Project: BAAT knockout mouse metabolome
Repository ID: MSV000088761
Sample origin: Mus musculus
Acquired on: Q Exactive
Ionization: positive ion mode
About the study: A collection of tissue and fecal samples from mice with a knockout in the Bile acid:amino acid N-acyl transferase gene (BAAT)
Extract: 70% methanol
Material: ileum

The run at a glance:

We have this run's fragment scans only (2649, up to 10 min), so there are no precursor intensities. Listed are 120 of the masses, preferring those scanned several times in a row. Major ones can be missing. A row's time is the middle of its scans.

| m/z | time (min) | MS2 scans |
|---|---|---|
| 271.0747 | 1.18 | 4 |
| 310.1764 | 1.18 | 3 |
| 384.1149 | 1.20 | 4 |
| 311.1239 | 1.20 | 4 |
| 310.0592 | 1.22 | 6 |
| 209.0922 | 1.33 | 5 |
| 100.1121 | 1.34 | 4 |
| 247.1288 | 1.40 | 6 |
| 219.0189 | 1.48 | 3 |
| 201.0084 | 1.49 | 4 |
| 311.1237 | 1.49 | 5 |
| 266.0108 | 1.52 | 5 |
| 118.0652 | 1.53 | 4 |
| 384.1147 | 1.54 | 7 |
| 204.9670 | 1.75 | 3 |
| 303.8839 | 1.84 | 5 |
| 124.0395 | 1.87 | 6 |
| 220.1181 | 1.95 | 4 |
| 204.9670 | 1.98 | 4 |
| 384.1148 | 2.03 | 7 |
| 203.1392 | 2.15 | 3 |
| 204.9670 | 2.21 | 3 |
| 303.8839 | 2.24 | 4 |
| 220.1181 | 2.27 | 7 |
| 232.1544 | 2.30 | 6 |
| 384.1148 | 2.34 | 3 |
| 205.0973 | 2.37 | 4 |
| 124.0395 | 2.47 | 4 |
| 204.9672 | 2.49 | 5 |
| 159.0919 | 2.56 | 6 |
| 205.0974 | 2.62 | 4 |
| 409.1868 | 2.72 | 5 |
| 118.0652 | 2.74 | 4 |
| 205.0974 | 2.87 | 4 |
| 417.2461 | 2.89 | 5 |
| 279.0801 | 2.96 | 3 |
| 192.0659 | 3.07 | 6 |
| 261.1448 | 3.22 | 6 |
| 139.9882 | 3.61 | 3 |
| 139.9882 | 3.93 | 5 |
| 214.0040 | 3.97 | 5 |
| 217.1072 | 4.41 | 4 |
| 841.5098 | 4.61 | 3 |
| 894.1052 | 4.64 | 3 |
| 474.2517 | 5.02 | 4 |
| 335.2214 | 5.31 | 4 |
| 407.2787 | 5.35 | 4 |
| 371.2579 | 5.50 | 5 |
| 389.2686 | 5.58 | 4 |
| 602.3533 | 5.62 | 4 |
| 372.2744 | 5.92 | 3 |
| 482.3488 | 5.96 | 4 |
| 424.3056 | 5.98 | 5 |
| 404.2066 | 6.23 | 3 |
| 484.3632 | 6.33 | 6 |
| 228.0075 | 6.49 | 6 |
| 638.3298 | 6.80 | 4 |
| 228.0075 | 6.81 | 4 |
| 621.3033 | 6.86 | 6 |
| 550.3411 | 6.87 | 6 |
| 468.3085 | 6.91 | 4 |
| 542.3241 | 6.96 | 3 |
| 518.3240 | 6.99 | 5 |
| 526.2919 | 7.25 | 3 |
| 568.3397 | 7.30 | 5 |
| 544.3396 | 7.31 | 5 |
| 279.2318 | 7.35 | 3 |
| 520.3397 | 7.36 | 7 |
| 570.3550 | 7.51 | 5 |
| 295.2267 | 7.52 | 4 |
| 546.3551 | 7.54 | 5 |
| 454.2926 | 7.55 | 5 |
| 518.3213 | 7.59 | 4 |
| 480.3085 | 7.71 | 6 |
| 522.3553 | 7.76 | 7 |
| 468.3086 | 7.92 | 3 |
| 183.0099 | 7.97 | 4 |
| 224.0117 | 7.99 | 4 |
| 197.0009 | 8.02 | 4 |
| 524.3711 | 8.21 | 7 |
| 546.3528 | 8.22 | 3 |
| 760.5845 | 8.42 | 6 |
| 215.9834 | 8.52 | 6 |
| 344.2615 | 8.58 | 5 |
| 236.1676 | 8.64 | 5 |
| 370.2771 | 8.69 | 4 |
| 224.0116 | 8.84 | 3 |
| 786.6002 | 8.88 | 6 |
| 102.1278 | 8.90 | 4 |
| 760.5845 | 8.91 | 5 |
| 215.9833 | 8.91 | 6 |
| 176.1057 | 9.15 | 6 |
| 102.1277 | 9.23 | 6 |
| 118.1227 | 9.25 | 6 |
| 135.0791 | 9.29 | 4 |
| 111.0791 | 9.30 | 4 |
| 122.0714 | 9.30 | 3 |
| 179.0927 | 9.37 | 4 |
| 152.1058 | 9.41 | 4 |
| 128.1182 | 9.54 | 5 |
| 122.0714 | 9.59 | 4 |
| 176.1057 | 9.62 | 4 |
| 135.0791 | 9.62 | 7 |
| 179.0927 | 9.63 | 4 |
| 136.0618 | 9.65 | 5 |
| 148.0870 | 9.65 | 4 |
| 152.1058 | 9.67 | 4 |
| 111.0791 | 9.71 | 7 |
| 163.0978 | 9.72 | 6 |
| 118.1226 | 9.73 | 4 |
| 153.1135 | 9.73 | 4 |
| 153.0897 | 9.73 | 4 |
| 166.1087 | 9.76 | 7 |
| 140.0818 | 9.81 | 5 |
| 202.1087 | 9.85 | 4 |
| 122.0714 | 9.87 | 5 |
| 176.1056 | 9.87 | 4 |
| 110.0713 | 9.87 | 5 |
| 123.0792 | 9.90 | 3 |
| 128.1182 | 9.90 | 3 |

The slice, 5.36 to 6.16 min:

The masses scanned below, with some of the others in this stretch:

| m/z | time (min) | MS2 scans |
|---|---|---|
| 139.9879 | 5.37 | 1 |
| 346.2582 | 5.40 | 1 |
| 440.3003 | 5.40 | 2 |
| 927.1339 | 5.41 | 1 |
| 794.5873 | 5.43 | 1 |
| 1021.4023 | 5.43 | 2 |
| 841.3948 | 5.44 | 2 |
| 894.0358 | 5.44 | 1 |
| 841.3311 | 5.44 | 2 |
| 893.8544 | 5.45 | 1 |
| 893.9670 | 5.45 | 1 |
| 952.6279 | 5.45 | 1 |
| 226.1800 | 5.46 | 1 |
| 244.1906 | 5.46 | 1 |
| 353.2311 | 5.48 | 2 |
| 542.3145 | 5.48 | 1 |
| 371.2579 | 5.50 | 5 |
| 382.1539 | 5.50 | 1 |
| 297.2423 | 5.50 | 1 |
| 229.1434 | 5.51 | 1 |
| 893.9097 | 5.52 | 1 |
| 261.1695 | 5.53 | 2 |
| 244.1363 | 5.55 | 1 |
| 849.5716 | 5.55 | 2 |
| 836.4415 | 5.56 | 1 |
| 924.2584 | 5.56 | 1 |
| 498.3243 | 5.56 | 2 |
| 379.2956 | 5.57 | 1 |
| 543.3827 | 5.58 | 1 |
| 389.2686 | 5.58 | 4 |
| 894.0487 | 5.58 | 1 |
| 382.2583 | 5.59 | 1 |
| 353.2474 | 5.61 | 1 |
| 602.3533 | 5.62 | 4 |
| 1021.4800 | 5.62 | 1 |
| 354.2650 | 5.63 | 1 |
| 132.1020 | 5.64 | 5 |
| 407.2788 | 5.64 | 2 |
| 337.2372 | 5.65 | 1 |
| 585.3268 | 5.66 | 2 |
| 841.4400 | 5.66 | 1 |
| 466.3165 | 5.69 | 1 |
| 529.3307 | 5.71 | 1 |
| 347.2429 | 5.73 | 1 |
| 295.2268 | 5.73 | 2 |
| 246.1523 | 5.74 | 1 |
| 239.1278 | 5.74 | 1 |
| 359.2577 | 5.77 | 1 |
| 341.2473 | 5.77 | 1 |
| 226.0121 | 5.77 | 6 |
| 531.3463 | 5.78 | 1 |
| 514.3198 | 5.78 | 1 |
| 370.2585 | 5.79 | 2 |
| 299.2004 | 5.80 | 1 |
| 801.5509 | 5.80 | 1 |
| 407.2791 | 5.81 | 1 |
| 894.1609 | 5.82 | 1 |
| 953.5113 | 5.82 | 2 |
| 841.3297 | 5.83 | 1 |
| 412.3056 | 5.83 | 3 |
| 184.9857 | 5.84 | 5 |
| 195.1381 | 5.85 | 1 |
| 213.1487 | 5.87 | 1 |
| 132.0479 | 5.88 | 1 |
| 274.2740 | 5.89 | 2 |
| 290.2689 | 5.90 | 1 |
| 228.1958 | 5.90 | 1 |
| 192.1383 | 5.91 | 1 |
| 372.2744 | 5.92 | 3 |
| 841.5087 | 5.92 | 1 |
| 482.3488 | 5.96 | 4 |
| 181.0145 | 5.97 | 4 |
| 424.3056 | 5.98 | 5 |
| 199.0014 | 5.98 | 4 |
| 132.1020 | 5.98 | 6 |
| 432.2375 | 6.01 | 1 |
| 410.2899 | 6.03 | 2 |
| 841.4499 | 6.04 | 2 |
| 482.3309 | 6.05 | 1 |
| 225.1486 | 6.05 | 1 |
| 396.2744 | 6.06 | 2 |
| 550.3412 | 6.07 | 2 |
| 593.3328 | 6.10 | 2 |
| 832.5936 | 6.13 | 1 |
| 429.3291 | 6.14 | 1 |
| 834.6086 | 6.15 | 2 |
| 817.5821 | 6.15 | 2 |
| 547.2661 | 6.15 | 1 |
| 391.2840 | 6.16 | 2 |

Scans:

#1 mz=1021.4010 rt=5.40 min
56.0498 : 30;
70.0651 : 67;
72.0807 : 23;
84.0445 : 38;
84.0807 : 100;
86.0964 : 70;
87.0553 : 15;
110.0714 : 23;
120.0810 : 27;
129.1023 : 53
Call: Low-mass fragments fit 129.1023 C6H13N2O+, 120.0810 C8H10N+, 110.0714 C5H8N3+, 87.0553 C3H7N2O+, 86.0964 C5H12N+, 84.0807 C5H10N+, 84.0445 C4H6NO+, 72.0807 C4H10N+, 70.0651 C4H8N+, 56.0498 C3H6N+. Often a marker: 120.0810 (phenylalanine immonium), 110.0714 (histidine immonium), 86.0964 (leucine or isoleucine immonium); isomers are possible. Formula: undetermined. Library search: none.

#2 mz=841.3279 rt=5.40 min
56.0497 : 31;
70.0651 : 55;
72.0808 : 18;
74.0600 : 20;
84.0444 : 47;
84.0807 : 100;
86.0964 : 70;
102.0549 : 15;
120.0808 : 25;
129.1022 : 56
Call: Low-mass fragments fit 129.1022 C6H13N2O+, 120.0808 C8H10N+, 102.0549 C4H8NO2+, 86.0964 C5H12N+, 84.0807 C5H10N+, 84.0444 C4H6NO+, 74.0600 C3H8NO+, 72.0808 C4H10N+, 70.0651 C4H8N+, 56.0497 C3H6N+. Often a marker: 120.0808 (phenylalanine immonium), 86.0964 (leucine or isoleucine immonium), 84.0807 (lysine or pipecolate immonium); isomers are possible. Formula: undetermined. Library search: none.

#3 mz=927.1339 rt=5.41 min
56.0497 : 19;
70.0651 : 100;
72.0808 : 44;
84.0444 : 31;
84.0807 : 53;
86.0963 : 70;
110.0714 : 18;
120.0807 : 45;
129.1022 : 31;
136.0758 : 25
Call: Low-mass fragments fit 136.0758 C8H10NO+, 129.1022 C6H13N2O+, 120.0807 C8H10N+, 110.0714 C5H8N3+, 86.0963 C5H12N+, 84.0807 C5H10N+, 84.0444 C4H6NO+, 72.0808 C4H10N+, 70.0651 C4H8N+, 56.0497 C3H6N+. Often a marker: 136.0758 (tyrosine immonium), 120.0807 (phenylalanine immonium), 110.0714 (histidine immonium); isomers are possible. Formula: undetermined. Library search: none.

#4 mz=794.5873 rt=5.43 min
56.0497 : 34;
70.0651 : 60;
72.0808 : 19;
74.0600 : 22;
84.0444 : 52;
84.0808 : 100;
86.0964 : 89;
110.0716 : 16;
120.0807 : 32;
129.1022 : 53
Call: Low-mass fragments fit 129.1022 C6H13N2O+, 120.0807 C8H10N+, 110.0716 C5H8N3+, 86.0964 C5H12N+, 84.0808 C5H10N+, 84.0444 C4H6NO+, 74.0600 C3H8NO+, 72.0808 C4H10N+, 70.0651 C4H8N+, 56.0497 C3H6N+. Often a marker: 120.0807 (phenylalanine immonium), 110.0716 (histidine immonium), 86.0964 (leucine or isoleucine immonium); isomers are possible. Formula: undetermined. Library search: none.

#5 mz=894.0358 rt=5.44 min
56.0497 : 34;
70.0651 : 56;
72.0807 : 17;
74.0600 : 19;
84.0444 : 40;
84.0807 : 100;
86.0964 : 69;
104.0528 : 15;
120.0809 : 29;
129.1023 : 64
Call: Low-mass fragments fit 129.1023 C6H13N2O+, 120.0809 C8H10N+, 86.0964 C5H12N+, 84.0807 C5H10N+, 84.0444 C4H6NO+, 74.0600 C3H8NO+, 72.0807 C4H10N+, 70.0651 C4H8N+, 56.0497 C3H6N+. Often a marker: 120.0809 (phenylalanine immonium), 86.0964 (leucine or isoleucine immonium), 84.0807 (lysine or pipecolate immonium); isomers are possible. Formula: undetermined. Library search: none.

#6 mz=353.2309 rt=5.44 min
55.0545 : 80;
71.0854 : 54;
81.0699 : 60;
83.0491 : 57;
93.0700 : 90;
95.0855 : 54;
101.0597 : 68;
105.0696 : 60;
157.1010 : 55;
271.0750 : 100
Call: Ion formula probably C20H33O5+. (p = 0.81).
Candidates for C20H32O5 [M+H]+, with the chance of each: CCCCCC(=O)CCC1C(O)CC(=O)C1CCCCC=CC(=O)O 7%; PGI2, CCCCCC(O)C=CC1C(O)CC2OC(=CCCCC(=O)O)CC21 4%; CCCCCC(=O)CCC1C(O)CC(O)C1C=CC(C)=CC(=O)OC 3%; other 86%
Annotated peaks: 55.0545 C4H7+; 71.0854 C5H11+; 81.0699 C6H9+; 83.0491 C5H7O+; 93.0700 C7H9+; 95.0855 C7H11+; 101.0597 C5H9O2+; 105.0696 C8H9+; 157.1010 C12H13+

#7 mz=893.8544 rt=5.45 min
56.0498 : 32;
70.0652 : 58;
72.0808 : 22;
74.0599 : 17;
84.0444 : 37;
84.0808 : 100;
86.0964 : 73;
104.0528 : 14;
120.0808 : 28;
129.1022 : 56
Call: Low-mass fragments fit 129.1022 C6H13N2O+, 120.0808 C8H10N+, 86.0964 C5H12N+, 84.0808 C5H10N+, 84.0444 C4H6NO+, 74.0599 C3H8NO+, 72.0808 C4H10N+, 70.0652 C4H8N+, 56.0498 C3H6N+. Often a marker: 120.0808 (phenylalanine immonium), 86.0964 (leucine or isoleucine immonium), 84.0808 (lysine or pipecolate immonium); isomers are possible. Formula: undetermined. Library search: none.

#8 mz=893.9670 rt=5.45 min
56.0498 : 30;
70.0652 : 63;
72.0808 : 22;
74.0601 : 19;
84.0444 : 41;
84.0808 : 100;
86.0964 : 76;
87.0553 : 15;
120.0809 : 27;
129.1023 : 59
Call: Low-mass fragments fit 129.1023 C6H13N2O+, 120.0809 C8H10N+, 87.0553 C3H7N2O+, 86.0964 C5H12N+, 84.0808 C5H10N+, 84.0444 C4H6NO+, 74.0601 C3H8NO+, 72.0808 C4H10N+, 70.0652 C4H8N+, 56.0498 C3H6N+. Often a marker: 120.0809 (phenylalanine immonium), 86.0964 (leucine or isoleucine immonium), 84.0808 (lysine or pipecolate immonium); isomers are possible. Formula: undetermined. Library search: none.

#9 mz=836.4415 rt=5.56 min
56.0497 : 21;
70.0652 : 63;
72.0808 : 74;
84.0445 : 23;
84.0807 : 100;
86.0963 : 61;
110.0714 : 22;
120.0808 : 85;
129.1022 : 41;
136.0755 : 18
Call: Low-mass fragments fit 136.0755 C8H10NO+, 129.1022 C6H13N2O+, 120.0808 C8H10N+, 110.0714 C5H8N3+, 86.0963 C5H12N+, 84.0807 C5H10N+, 84.0445 C4H6NO+, 72.0808 C4H10N+, 70.0652 C4H8N+, 56.0497 C3H6N+. Often a marker: 136.0755 (tyrosine immonium), 120.0808 (phenylalanine immonium), 110.0714 (histidine immonium); isomers are possible. Formula: undetermined. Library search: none.

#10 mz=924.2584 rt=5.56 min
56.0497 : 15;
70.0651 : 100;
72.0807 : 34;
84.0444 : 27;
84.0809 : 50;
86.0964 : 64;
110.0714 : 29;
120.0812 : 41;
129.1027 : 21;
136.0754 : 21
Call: Low-mass fragments fit 136.0754 C8H10NO+, 129.1027 C6H13N2O+, 120.0812 C8H10N+, 110.0714 C5H8N3+, 86.0964 C5H12N+, 84.0809 C5H10N+, 84.0444 C4H6NO+, 72.0807 C4H10N+, 70.0651 C4H8N+, 56.0497 C3H6N+. Often a marker: 136.0754 (tyrosine immonium), 120.0812 (phenylalanine immonium), 110.0714 (histidine immonium); isomers are possible. Formula: undetermined. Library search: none.

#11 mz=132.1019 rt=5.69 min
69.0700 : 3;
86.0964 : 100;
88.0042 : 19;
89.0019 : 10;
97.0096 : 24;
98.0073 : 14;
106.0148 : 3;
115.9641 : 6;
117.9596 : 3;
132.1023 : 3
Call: Likely formula C6H13NO2 ([M+H]+, ion C6H14NO2+). (p = 1.00). Likely class: Carboxylic acids and derivatives.
Candidates for C6H13NO2 [M+H]+, with the chance of each: Leucine, CC(C)CC(N)C(=O)O 13%; Isoleucine, CCC(C)C(N)C(=O)O 6%; Norleucine, CCCCC(N)C(=O)O 4%; other 77%
Annotated peaks: 86.0964 C5H12N+ (CH2O2 lost); 132.1023 C6H14NO2+ (precursor)

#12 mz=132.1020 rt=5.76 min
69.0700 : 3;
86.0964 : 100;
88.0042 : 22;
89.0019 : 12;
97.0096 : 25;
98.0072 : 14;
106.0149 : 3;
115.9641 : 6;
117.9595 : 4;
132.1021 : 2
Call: Likely formula C6H13NO2 ([M+H]+, ion C6H14NO2+). (p = 1.00). Likely class: Carboxylic acids and derivatives.
Candidates for C6H13NO2 [M+H]+, with the chance of each: Leucine, CC(C)CC(N)C(=O)O 13%; Isoleucine, CCC(C)C(N)C(=O)O 6%; Norleucine, CCCCC(N)C(=O)O 4%; other 77%
Annotated peaks: 86.0964 C5H12N+ (CH2O2 lost); 132.1021 C6H14NO2+ (precursor)

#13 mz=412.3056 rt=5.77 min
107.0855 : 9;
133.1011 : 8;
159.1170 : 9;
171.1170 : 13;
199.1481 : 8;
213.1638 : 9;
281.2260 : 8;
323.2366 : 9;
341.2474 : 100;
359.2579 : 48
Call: The ion is C23H42NO5+. (p = 1.00). Likely class: Steroids and steroid derivatives.
Annotated peaks: 107.0855 C8H11+; 133.1011 C10H13+; 159.1170 C12H15+; 171.1170 C13H15+; 199.1481 C15H19+; 213.1638 C16H21+; 281.2260 C21H29+; 323.2366 C23H31O+; 341.2474 C23H33O2+; 359.2579 C23H35O3+ (2 H2O + NH3 lost)

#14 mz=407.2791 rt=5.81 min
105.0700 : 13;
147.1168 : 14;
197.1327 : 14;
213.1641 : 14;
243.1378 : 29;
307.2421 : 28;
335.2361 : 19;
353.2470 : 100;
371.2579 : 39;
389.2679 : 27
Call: Putatively 3-alpha-7-beta-12-keto (C24H38O5, [M+H]+): C(=O)(O)CCC(C)C1CCC2C3C(O)CC4CC(O)CCC4(C)C3CC(=O)C12C. Belongs to Lipids and lipid-like molecules / Steroids and steroid derivatives.
Annotated peaks: 105.0700 C8H9+; 147.1168 C11H15+; 197.1327 C15H17+; 213.1641 C16H21+ (C8H18O5 lost); 307.2421 C23H31+; 335.2361 C24H31O+; 353.2470 C24H33O2+ (3 H2O lost); 371.2579 C24H35O3+ (2 H2O lost); 389.2679 C24H37O4+ (H2O lost)

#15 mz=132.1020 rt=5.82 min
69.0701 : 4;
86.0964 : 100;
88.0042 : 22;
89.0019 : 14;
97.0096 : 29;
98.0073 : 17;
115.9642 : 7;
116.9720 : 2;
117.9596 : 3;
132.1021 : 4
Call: Likely formula C6H13NO2 ([M+H]+, ion C6H14NO2+). (p = 1.00). Likely class: Carboxylic acids and derivatives.
Candidates for C6H13NO2 [M+H]+, with the chance of each: Leucine, CC(C)CC(N)C(=O)O 13%; Isoleucine, CCC(C)C(N)C(=O)O 6%; Norleucine, CCCCC(N)C(=O)O 4%; other 77%
Annotated peaks: 86.0964 C5H12N+ (CH2O2 lost); 132.1021 C6H14NO2+ (precursor)

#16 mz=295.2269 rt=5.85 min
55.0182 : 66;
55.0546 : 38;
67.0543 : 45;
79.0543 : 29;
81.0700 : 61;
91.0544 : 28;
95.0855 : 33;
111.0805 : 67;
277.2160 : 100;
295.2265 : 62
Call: The ion is C18H31O3+. (p = 1.00).
Annotated peaks: 55.0182 C3H3O+; 55.0546 C4H7+; 67.0543 C5H7+; 79.0543 C6H7+; 81.0700 C6H9+; 91.0544 C7H7+; 95.0855 C7H11+; 111.0805 C7H11O+ (C11H20O2 lost); 277.2160 C18H29O2+ (H2O lost); 295.2265 C18H31O3+ (precursor)

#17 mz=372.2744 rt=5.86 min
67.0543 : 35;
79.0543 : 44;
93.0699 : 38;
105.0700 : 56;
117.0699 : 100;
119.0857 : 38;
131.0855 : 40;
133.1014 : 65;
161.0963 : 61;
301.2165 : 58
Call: Likely formula C20H34O5 ([M+NH4]+, ion C20H38NO5+). (p = 0.96). Likely class: Fatty Acyls.
Candidates for C20H34O5 [M+NH4]+, with the chance of each: 13,14-dihydro-15-keto-PGF2alpha (LMFA03010027), CCCCCC(=O)CCC1C(O)CC(O)C1CC=CCCCC(=O)O 36%; other 64%
Annotated peaks: 67.0543 C5H7+; 79.0543 C6H7+; 93.0699 C7H9+; 105.0700 C8H9+; 117.0699 C9H9+; 119.0857 C9H11+; 131.0855 C10H11+; 133.1014 C10H13+; 161.0963 C11H13O+; 301.2165 C20H29O2+

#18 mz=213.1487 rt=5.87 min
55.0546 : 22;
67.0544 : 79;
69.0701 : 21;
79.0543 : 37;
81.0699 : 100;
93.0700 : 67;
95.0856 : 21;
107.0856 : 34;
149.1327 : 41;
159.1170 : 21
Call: The ion is C12H21O3+. (p = 1.00).
Annotated peaks: 55.0546 C4H7+ (C8H14O3 lost); 67.0544 C5H7+ (C7H14O3 lost); 69.0701 C5H9+ (C7H12O3 lost); 79.0543 C6H7+ (C6H14O3 lost); 81.0699 C6H9+ (C6H12O3 lost); 93.0700 C7H9+ (C5H12O3 lost); 95.0856 C7H11+ (C5H10O3 lost); 107.0856 C8H11+ (C4H10O3 lost); 149.1327 C11H17+ (CH2O2 + H2O lost); 159.1170 C12H15+ (3 H2O lost)

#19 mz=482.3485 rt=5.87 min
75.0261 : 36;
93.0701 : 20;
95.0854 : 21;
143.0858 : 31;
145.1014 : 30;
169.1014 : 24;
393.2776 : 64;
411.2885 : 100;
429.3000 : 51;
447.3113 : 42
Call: Likely formula C27H44O6 ([M+NH4]+, ion C27H48NO6+). (p = 0.96). Likely class: Steroids and steroid derivatives.
Annotated peaks: 93.0701 C7H9+; 95.0854 C7H11+; 143.0858 C11H11+; 145.1014 C11H13+; 169.1014 C13H13+; 411.2885 C27H39O3+; 429.3000 C27H41O4+ (2 H2O + NH3 lost); 447.3113 C27H43O5+ (H2O + NH3 lost)

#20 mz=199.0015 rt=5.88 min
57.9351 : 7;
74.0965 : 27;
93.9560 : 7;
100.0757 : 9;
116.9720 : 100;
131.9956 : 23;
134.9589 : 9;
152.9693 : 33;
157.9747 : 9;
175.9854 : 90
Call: Likely inorganic or metal-containing ion. (p = 0.80)

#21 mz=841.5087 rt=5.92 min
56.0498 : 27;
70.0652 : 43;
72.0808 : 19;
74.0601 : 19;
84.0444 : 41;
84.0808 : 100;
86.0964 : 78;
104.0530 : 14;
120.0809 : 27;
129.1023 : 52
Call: Low-mass fragments fit 129.1023 C6H13N2O+, 120.0809 C8H10N+, 86.0964 C5H12N+, 84.0808 C5H10N+, 84.0444 C4H6NO+, 74.0601 C3H8NO+, 72.0808 C4H10N+, 70.0652 C4H8N+, 56.0498 C3H6N+. Often a marker: 120.0809 (phenylalanine immonium), 86.0964 (leucine or isoleucine immonium), 84.0808 (lysine or pipecolate immonium); isomers are possible. Formula: undetermined. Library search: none.

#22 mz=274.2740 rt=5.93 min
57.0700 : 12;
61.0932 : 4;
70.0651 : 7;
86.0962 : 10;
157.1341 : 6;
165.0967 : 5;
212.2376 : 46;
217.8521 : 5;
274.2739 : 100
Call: Likely formula C16H35NO2 ([M+H]+, ion C16H36NO2+). (p = 0.92).
Candidates for C16H35NO2 [M+H]+, with the chance of each: 2-[2-(dodecylamino)ethoxy]ethanol, CCCCCCCCCCCCNCCOCCO 8%; Lauryldiethanolamine, CCCCCCCCCCCCN(CCO)CCO 5%; other 87%
Annotated peaks: 57.0700 C4H9+; 70.0651 C4H8N+; 86.0962 C5H12N+ (C11H24O2 lost); 212.2376 C14H30N+ (C2H6O2 lost); 274.2739 C16H36NO2+ (precursor)

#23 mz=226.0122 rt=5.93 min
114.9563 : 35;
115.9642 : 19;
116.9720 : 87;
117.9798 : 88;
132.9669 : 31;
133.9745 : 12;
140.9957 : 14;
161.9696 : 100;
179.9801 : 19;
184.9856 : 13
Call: Likely inorganic or metal-containing ion. (p = 0.80)

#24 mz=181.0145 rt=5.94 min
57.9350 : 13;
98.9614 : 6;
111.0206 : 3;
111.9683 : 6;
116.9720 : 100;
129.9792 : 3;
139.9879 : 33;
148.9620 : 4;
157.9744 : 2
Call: Likely inorganic or metal-containing ion. (p = 0.80)

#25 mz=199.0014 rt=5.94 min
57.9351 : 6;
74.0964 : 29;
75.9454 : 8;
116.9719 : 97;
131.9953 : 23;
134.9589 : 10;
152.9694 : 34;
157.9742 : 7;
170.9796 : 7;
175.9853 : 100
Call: Likely inorganic or metal-containing ion. (p = 0.80)

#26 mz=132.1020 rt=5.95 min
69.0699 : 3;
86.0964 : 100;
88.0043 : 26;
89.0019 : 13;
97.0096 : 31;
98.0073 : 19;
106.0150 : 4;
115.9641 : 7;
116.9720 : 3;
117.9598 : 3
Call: Likely formula C6H13NO2 ([M+H]+, ion C6H14NO2+). (p = 1.00). Likely class: Carboxylic acids and derivatives.
Candidates for C6H13NO2 [M+H]+, with the chance of each: Leucine, CC(C)CC(N)C(=O)O 13%; Isoleucine, CCC(C)C(N)C(=O)O 6%; Norleucine, CCCCC(N)C(=O)O 4%; other 77%
Annotated peaks: 86.0964 C5H12N+ (CH2O2 lost)

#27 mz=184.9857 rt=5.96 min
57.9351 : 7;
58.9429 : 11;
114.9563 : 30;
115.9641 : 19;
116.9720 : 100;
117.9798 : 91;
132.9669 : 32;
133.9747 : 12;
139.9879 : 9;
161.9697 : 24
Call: Likely inorganic or metal-containing ion. (p = 0.80)

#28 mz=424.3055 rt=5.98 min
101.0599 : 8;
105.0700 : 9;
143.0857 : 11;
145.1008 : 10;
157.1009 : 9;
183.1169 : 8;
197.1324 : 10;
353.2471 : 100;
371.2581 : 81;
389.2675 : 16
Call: Tentative: 3-Dehydrocholic acid (C24H38O5, [M+NH4]+), CC12C(O)CC3C(C(O)CC4CC(=O)CCC43C)C1CCC2C(C)CCC(=O)O, or a close isomer. Compound class: Steroids and steroid derivatives.
Annotated peaks: 101.0599 C5H9O2+; 105.0700 C8H9+; 143.0857 C11H11+; 145.1008 C11H13+; 157.1009 C12H13+; 183.1169 C14H15+; 197.1324 C15H17+; 353.2471 C24H33O2+; 371.2581 C24H35O3+ (2 H2O + NH3 lost)

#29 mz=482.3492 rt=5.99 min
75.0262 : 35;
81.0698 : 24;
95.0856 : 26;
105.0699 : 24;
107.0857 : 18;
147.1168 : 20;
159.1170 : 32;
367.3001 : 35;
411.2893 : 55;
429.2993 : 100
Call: Ion formula probably C27H48NO6+. This scan alone may not settle the call. (p = 0.68).
Candidates for C27H44O6 [M+NH4]+, with the chance of each: CC(C(=O)O)C(=O)CCC(C)C1CCC2C3C(O)CC4CC(O)CCC4(C)C3CC(O)C12C (in silico) 7%; CC(CC=CC(CO)C(=O)O)C1CCC2C3C(O)CC4CC(O)CCC4(C)C3CC(O)C12C 4%; other 89%
Annotated peaks: 81.0698 C6H9+; 95.0856 C7H11+; 105.0699 C8H9+; 107.0857 C8H11+; 147.1168 C11H15+; 159.1170 C12H15+; 367.3001 C26H39O+; 411.2893 C27H39O3+; 429.2993 C27H41O4+ (2 H2O + NH3 lost)

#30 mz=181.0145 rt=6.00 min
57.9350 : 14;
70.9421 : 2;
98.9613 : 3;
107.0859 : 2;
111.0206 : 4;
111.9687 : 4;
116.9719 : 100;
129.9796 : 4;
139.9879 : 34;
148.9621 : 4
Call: Likely inorganic or metal-containing ion. (p = 0.80)

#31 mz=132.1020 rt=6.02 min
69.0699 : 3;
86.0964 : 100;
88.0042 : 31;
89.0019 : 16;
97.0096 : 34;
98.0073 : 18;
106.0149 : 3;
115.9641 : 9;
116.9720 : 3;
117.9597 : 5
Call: Likely formula C6H13NO2 ([M+H]+, ion C6H14NO2+). (p = 0.99). Likely class: Carboxylic acids and derivatives.
Candidates for C6H13NO2 [M+H]+, with the chance of each: Leucine, CC(C)CC(N)C(=O)O 13%; Isoleucine, CCC(C)C(N)C(=O)O 6%; Norleucine, CCCCC(N)C(=O)O 4%; other 77%
Annotated peaks: 86.0964 C5H12N+ (CH2O2 lost)

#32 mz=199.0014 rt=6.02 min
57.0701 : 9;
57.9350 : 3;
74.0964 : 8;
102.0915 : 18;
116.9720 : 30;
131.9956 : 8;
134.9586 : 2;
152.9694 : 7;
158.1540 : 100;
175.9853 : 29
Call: Likely inorganic or metal-containing ion. This scan alone may not settle the call. (p = 0.78)

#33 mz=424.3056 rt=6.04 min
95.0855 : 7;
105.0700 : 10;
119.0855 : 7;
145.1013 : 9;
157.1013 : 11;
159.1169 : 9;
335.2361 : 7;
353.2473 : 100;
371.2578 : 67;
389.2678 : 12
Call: C24H38O5, [M+NH4]+: 3-Dehydrocholic acid or an isomer (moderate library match). CC(CCC(=O)O)C1CCC2C3C(O)CC4CC(=O)CCC4(C)C3CC(O)C12C. Compound class: Lipids and lipid-like molecules > Steroids and steroid derivatives.
Annotated peaks: 95.0855 C7H11+; 105.0700 C8H9+; 119.0855 C9H11+; 145.1013 C11H13+; 157.1013 C12H13+; 159.1169 C12H15+; 335.2361 C24H31O+; 353.2473 C24H33O2+; 371.2578 C24H35O3+ (2 H2O + NH3 lost)

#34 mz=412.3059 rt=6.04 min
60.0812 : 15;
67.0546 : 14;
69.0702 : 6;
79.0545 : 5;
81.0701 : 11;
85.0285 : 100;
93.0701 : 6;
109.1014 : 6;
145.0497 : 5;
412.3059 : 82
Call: CAR 16:2;O, C23H41NO5, [M+H]+; acylcarnitine by its class-specific fragments.
Annotated peaks: 60.0812 C3H10N+; 67.0546 C5H7+; 69.0702 C5H9+; 79.0545 C6H7+; 81.0701 C6H9+; 85.0285 C4H5O2+; 93.0701 C7H9+; 109.1014 C8H13+; 145.0497 C6H9O4+; 412.3059 C23H42NO5+ (precursor)

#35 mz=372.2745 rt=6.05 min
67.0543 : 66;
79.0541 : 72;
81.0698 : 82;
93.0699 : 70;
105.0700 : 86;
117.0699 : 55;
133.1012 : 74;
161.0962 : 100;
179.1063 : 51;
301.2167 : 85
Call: Likely formula C20H34O5 ([M+NH4]+, ion C20H38NO5+). (p = 0.94). Likely class: Fatty Acyls.
Candidates for C20H34O5 [M+NH4]+, with the chance of each: 13,14-dihydro-15-keto-PGF2alpha (LMFA03010027), CCCCCC(=O)CCC1C(O)CC(O)C1CC=CCCCC(=O)O 36%; other 64%
Annotated peaks: 67.0543 C5H7+; 79.0541 C6H7+; 81.0698 C6H9+; 93.0699 C7H9+; 105.0700 C8H9+; 117.0699 C9H9+; 133.1012 C10H13+; 161.0962 C11H13O+; 179.1063 C11H15O2+; 301.2167 C20H29O2+

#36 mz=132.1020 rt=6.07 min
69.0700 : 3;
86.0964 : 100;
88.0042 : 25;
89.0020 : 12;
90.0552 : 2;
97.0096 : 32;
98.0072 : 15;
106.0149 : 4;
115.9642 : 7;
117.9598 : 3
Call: Likely formula C6H13NO2 ([M+H]+, ion C6H14NO2+). (p = 1.00). Likely class: Carboxylic acids and derivatives.
Candidates for C6H13NO2 [M+H]+, with the chance of each: Leucine, CC(C)CC(N)C(=O)O 13%; Isoleucine, CCC(C)C(N)C(=O)O 6%; Norleucine, CCCCC(N)C(=O)O 4%; other 77%
Annotated peaks: 86.0964 C5H12N+ (CH2O2 lost)

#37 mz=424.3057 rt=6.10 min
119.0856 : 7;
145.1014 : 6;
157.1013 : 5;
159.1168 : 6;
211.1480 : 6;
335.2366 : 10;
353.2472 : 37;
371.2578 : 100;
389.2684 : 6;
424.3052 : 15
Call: Formula C24H38O5, ion [M+NH4]+. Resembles 3-Dehydrocholic acid (CC(CCC(=O)O)C1CCC2C3C(O)CC4CC(=O)CCC4(C)C3CC(O)C12C) but not peak for peak; possibly an isomer. Class: Lipids and lipid-like molecules / Steroids and steroid derivatives.
Annotated peaks: 119.0856 C9H11+; 145.1014 C11H13+; 157.1013 C12H13+; 159.1168 C12H15+; 211.1480 C16H19+; 335.2366 C24H31O+; 353.2472 C24H33O2+; 371.2578 C24H35O3+ (2 H2O + NH3 lost); 424.3052 C24H42NO5+ (precursor)

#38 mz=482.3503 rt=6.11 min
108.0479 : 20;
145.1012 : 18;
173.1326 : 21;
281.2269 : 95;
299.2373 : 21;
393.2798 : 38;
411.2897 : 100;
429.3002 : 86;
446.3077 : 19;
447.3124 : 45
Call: Losses from the precursor: H2O + NH3 to 447.3124. Low-mass fragments fit 173.1326 C13H17+, 145.1012 C11H13+. Formula: undetermined. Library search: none.

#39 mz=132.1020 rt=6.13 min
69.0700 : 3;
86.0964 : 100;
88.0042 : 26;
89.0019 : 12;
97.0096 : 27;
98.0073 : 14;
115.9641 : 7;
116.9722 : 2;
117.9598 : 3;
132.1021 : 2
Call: Likely formula C6H13NO2 ([M+H]+, ion C6H14NO2+). (p = 1.00). Likely class: Carboxylic acids and derivatives.
Candidates for C6H13NO2 [M+H]+, with the chance of each: Leucine, CC(C)CC(N)C(=O)O 13%; Isoleucine, CCC(C)C(N)C(=O)O 6%; Norleucine, CCCCC(N)C(=O)O 4%; other 77%
Annotated peaks: 86.0964 C5H12N+ (CH2O2 lost); 132.1021 C6H14NO2+ (precursor)

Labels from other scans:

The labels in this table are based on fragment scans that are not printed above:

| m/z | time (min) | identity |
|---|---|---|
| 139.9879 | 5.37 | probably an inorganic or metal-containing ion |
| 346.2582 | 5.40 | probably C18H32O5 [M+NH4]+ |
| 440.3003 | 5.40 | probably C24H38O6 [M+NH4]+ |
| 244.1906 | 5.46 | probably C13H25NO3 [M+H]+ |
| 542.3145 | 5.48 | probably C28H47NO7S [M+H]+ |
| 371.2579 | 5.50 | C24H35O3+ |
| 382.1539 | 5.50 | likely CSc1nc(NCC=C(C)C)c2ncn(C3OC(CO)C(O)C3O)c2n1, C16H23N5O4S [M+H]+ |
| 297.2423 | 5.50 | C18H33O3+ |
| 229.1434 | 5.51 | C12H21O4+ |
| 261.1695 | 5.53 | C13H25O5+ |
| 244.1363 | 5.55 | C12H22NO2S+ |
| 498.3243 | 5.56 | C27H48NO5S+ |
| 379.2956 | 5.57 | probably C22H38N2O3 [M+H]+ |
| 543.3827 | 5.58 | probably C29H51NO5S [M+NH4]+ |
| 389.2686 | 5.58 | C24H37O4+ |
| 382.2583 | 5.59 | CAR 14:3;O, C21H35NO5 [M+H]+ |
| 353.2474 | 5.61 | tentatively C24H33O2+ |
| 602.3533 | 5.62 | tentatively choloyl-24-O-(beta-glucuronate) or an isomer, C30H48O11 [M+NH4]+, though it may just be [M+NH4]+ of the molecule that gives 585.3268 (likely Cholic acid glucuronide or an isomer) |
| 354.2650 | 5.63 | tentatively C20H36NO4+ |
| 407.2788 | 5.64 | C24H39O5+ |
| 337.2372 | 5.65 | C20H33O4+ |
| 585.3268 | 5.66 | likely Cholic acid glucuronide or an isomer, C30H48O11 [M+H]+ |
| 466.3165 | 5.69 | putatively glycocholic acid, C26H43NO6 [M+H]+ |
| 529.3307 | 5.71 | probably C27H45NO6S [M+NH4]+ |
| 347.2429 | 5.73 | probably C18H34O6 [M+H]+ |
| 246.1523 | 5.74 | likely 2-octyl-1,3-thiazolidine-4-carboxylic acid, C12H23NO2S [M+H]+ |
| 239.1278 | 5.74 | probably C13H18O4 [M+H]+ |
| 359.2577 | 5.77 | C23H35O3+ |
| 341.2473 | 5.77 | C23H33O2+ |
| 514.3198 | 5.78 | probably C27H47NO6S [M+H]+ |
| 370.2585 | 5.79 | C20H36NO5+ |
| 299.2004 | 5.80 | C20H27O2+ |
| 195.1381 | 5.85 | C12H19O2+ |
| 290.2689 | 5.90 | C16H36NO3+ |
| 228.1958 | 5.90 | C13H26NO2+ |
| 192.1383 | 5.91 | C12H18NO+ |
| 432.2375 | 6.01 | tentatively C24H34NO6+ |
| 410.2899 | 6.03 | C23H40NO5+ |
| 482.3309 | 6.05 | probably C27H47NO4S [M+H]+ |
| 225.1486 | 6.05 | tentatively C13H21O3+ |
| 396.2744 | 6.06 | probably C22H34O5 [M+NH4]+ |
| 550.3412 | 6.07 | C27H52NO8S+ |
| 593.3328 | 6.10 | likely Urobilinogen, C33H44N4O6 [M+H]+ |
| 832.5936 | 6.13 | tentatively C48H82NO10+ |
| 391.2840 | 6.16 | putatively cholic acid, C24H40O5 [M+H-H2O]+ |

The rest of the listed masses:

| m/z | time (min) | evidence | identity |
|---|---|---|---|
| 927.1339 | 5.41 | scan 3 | unassigned |
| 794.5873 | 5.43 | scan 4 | unassigned |
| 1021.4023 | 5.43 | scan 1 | unassigned |
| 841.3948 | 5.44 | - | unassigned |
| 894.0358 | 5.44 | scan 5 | unassigned |
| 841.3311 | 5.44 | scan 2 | unassigned |
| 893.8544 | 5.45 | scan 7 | unassigned |
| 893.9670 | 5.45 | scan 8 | unassigned |
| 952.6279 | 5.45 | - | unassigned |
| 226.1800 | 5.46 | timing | probably [M+H-H2O]+ of the molecule that gives 244.1906 (C13H25NO3) |
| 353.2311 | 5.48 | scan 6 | tentatively C20H33O5+ |
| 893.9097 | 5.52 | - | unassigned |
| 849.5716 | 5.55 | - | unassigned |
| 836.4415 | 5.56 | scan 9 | unassigned |
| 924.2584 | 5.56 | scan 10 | unassigned |
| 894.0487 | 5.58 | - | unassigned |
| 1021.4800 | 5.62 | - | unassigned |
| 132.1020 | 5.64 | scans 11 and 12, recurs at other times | probably C6H13NO2 [M+H]+ (perhaps background, or a peak's tail) |
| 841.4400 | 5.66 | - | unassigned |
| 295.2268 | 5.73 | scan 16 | C18H31O3+ |
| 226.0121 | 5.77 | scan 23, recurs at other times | probably an inorganic or metal-containing ion (perhaps background, or a peak's tail) |
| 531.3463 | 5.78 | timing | probably [M+NH4]+ of the molecule that gives 514.3198 (C27H47NO6S) |
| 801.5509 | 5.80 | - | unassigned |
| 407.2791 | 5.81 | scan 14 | putatively 3-alpha-7-beta-12-keto, C24H38O5 [M+H]+ |
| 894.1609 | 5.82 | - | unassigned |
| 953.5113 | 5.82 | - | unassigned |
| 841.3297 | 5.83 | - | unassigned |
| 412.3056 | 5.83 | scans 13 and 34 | CAR 16:2;O, C23H41NO5 [M+H]+ |
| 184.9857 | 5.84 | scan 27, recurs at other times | probably an inorganic or metal-containing ion (perhaps background, or a peak's tail) |
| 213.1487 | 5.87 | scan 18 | C12H21O3+ |
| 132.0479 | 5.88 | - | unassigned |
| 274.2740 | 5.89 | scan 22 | probably C16H35NO2 [M+H]+ |
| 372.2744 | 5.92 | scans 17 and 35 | probably C20H34O5 [M+NH4]+ |
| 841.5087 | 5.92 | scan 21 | unassigned |
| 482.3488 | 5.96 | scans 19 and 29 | probably C27H44O6 [M+NH4]+ |
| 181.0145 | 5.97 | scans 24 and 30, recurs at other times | probably an inorganic or metal-containing ion (perhaps background, or a peak's tail) |
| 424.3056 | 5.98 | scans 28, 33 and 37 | tentatively 3-Dehydrocholic acid or an isomer, C24H38O5 [M+NH4]+ |
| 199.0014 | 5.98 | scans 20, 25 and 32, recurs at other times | probably an inorganic or metal-containing ion (perhaps background, or a peak's tail) |
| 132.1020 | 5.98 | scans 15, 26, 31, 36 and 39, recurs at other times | probably C6H13NO2 [M+H]+ (perhaps background, or a peak's tail) |
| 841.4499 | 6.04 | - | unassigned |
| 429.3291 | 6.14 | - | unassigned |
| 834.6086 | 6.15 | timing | probably [2M+NH4]+ of the molecule that gives 391.2840 (putatively cholic acid) |
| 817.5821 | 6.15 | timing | probably [2M+H]+ of the molecule that gives 391.2840 (putatively cholic acid) |
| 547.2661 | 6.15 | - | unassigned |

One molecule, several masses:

- At 5.46 min, 2 masses probably come from one molecule, C13H25NO3: 244.1906 [M+H]+ and 226.1800 [M+H-H2O]+.
- At 5.78 min, 2 masses probably come from one molecule, C27H47NO6S: 514.3198 [M+H]+ and 531.3463 [M+NH4]+.
- At 6.16 min, 3 masses probably come from one molecule, putatively cholic acid (C24H40O5): 391.2840 [M+H-H2O]+, 817.5821 [2M+H]+ and 834.6086 [2M+NH4]+.